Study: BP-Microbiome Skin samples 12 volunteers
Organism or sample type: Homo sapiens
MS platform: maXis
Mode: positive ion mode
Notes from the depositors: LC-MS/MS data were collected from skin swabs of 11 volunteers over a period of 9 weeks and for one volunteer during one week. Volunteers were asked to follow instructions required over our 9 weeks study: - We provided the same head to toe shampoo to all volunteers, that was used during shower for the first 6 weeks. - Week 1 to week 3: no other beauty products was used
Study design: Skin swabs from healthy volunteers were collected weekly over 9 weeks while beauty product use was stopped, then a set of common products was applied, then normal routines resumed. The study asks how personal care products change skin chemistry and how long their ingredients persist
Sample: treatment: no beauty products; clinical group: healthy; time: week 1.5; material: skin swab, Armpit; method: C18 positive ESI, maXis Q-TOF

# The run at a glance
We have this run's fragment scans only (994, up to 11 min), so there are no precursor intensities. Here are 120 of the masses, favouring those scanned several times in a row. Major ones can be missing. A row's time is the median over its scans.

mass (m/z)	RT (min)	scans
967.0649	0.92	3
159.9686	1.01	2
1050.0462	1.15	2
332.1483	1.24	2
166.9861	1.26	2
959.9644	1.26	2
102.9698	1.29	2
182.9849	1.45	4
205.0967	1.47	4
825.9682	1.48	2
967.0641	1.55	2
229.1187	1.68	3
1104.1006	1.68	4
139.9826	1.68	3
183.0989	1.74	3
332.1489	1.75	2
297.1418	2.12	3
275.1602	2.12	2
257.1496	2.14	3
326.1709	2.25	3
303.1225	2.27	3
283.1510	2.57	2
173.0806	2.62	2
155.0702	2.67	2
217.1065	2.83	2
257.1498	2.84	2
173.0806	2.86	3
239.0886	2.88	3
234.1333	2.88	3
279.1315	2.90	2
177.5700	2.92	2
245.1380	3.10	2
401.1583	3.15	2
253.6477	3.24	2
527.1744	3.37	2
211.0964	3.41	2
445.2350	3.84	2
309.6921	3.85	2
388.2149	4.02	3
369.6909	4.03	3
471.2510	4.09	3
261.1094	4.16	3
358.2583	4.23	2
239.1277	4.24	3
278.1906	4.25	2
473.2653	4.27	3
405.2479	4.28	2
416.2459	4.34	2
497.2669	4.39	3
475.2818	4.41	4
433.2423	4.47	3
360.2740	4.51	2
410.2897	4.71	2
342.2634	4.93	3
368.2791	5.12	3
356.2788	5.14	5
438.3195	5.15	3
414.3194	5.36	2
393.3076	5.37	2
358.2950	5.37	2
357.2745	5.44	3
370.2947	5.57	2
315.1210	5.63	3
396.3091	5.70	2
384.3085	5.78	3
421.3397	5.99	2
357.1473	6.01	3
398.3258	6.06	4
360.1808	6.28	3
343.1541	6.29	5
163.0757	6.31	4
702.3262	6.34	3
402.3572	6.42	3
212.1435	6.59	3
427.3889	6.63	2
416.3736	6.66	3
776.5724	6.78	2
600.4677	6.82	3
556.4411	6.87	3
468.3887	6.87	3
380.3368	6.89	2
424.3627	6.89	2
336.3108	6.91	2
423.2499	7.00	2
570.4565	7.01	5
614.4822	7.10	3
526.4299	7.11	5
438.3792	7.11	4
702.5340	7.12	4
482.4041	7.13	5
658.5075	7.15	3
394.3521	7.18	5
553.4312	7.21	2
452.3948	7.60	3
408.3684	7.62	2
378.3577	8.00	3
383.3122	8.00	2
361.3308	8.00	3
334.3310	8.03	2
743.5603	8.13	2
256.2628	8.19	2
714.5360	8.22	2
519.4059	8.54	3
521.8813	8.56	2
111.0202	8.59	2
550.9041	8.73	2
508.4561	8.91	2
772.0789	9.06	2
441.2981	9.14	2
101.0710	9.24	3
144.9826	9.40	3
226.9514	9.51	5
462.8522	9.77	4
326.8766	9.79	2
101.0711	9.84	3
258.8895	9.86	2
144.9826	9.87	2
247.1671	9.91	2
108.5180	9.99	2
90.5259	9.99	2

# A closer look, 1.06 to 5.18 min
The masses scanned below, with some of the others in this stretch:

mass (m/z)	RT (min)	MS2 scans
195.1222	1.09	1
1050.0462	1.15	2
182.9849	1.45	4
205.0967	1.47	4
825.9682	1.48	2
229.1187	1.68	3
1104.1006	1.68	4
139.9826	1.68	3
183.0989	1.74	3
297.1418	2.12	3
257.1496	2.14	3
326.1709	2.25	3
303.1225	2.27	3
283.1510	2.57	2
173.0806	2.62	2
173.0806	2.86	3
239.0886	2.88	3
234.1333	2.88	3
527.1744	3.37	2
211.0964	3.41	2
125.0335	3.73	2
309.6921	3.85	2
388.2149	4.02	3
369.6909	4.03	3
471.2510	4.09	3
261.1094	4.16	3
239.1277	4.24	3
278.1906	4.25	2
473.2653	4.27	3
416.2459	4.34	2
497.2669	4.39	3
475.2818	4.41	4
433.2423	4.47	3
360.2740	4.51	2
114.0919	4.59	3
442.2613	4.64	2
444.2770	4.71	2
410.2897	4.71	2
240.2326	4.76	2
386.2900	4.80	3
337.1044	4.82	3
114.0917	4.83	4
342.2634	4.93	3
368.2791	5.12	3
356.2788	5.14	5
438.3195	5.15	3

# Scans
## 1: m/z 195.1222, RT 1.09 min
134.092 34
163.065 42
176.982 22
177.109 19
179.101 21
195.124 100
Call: Ion formula probably C8H19O5+.

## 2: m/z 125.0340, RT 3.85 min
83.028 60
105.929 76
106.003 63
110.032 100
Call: Ion formula probably C5H5N2O2+. Much of the strong signal is not assigned to this ion.

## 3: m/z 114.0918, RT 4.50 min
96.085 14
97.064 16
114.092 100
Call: Ion formula C6H12NO+; adduct and structure open. A better scan would help confirm this.
Peaks:
- 97.064 C6H9O+
- 114.092 C6H12NO+ precursor

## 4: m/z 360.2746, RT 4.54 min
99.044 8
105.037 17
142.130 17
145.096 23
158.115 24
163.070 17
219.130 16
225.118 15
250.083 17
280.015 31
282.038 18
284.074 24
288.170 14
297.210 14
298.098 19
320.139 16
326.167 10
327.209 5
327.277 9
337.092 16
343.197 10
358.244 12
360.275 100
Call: Ion formula probably C19H38NO5+. A better scan would help confirm this. Much of the strong signal is not assigned to this ion.

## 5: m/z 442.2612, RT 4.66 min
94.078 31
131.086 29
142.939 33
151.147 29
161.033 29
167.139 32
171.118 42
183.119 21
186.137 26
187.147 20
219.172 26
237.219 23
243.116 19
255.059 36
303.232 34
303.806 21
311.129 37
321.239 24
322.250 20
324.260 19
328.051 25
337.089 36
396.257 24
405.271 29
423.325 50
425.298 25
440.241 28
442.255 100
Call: Neutral losses: CH2O2 to 396.257. Small ions: 131.086 C10H11+.

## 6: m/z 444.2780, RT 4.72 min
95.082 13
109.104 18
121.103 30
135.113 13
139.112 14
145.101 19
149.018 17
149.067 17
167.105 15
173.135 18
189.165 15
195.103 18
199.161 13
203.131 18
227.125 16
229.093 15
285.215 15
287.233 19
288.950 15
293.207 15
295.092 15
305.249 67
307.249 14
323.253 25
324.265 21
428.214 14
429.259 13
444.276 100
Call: No annotation.

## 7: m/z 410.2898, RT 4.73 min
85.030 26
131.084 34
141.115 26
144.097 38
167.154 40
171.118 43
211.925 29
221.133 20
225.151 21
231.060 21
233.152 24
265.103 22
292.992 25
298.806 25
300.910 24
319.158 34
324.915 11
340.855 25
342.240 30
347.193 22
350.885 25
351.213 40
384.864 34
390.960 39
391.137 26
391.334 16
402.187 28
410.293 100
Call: Ion formula probably C23H40NO5+. Much of the strong signal is not assigned to this ion.

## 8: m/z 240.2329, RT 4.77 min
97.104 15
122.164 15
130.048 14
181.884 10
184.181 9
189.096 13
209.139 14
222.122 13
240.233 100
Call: Ion formula probably C15H30NO+. May be an in-source fragment.

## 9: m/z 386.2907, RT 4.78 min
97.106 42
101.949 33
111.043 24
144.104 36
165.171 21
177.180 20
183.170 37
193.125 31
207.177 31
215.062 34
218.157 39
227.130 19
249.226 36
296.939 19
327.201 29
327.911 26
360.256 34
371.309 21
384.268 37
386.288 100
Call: Ion formula probably C21H40NO5+. A better scan would help confirm this. Much of the strong signal is not assigned to this ion.

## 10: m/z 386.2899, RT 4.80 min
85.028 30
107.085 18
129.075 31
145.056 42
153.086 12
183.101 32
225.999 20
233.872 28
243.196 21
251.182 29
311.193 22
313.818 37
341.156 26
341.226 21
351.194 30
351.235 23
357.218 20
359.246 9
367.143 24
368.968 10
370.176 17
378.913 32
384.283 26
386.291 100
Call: Ion formula probably C21H40NO5+. A better scan would help confirm this. Much of the strong signal is not assigned to this ion.

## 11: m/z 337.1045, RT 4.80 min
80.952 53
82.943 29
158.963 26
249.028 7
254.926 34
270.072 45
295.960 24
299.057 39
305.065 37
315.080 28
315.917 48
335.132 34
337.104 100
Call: Ion formula probably C18H18NaO5+. Another ion of the same compound would help confirm this. Much of the strong signal is not assigned to this ion.

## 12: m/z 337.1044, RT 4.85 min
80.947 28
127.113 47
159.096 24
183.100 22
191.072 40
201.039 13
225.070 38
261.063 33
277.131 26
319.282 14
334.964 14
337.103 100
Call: Ion formula probably C18H18NaO5+. Another ion of the same compound would help confirm this.

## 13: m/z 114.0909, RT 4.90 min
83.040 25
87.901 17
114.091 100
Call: Ion formula probably C6H12NO+. A better scan would help confirm this.

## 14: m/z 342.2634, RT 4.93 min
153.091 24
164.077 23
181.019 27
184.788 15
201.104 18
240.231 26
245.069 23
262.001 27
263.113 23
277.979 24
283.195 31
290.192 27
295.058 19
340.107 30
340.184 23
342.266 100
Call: Ion formula probably C19H36NO4+. A better scan would help confirm this. Much of the strong signal is not assigned to this ion.

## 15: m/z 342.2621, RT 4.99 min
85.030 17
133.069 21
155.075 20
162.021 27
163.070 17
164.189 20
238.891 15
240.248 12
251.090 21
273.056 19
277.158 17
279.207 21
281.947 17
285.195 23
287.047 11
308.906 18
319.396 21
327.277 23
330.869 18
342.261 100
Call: Ion formula probably C19H36NO4+. A better scan would help confirm this. Much of the strong signal is not assigned to this ion.

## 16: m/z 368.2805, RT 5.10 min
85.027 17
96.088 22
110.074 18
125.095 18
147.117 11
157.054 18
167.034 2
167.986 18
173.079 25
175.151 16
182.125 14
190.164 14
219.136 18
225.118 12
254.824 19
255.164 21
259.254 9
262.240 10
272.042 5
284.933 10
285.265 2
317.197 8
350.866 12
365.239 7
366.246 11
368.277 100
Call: Ion formula probably C21H38NO4+. Much of the strong signal is not assigned to this ion.

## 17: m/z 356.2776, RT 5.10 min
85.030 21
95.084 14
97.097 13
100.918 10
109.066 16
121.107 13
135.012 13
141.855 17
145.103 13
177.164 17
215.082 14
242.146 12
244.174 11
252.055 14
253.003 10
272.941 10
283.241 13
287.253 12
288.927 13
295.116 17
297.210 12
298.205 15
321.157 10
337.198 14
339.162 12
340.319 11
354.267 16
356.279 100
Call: Ion formula probably C20H38NO4+. A better scan would help confirm this. Much of the strong signal is not assigned to this ion.

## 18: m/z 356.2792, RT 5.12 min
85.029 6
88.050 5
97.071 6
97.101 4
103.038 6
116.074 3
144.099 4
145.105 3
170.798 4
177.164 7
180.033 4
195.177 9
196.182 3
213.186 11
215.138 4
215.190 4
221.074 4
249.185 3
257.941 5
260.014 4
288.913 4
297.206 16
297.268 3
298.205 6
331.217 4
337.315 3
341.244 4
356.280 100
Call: Tentatively the lipid CAR 13:1 (C20H37NO4, [M+H]+).

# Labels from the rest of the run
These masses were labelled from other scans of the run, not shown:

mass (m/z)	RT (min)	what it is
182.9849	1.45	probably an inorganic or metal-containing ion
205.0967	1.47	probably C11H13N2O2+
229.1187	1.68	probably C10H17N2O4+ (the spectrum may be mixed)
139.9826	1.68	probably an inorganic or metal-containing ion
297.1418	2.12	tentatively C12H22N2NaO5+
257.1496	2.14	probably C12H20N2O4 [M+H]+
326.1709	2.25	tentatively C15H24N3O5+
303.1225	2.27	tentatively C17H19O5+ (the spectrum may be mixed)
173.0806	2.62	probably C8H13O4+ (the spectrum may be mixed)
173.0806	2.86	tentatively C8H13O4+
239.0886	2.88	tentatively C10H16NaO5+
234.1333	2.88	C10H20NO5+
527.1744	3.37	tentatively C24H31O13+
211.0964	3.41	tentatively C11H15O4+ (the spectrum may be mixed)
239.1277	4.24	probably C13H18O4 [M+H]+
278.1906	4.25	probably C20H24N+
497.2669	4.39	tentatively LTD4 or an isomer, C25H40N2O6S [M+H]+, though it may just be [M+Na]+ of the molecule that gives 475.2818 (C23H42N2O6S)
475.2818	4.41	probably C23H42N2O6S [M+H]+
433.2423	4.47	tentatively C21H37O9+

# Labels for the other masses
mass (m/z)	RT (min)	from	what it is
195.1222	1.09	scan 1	tentatively C8H19O5+
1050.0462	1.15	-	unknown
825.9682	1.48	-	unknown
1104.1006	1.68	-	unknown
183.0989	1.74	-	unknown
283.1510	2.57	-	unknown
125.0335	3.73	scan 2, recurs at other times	tentatively C5H5N2O2+ (the spectrum may be mixed) (perhaps background, or a peak's tail)
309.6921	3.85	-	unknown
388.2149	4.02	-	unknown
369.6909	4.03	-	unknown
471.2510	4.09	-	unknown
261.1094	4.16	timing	probably [M+Na]+ of the molecule that gives 239.1277 (C13H18O4)
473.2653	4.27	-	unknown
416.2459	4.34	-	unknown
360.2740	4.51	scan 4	tentatively C19H38NO5+ (the spectrum may be mixed)
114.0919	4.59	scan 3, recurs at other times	probably C6H12NO+ (perhaps background, or a peak's tail)
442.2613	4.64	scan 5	unknown
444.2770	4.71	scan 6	unknown
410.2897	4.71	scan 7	tentatively C23H40NO5+ (the spectrum may be mixed)
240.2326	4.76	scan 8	tentatively C15H30NO+
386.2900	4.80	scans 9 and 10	tentatively C21H40NO5+ (the spectrum may be mixed)
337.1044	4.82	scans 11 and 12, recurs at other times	tentatively C18H18NaO5+ (the spectrum may be mixed) (perhaps background, or a peak's tail)
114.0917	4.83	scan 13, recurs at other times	tentatively C6H12NO+ (perhaps background, or a peak's tail)
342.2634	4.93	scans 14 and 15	tentatively C19H36NO4+ (the spectrum may be mixed)
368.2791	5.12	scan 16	tentatively C21H38NO4+ (the spectrum may be mixed)
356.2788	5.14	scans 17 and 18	tentatively CAR 13:1, C20H37NO4 [M+H]+
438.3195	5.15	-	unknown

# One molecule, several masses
- At 4.24 min, 2 masses probably come from one molecule, C13H18O4: 239.1277 [M+H]+ and 261.1094 [M+Na]+.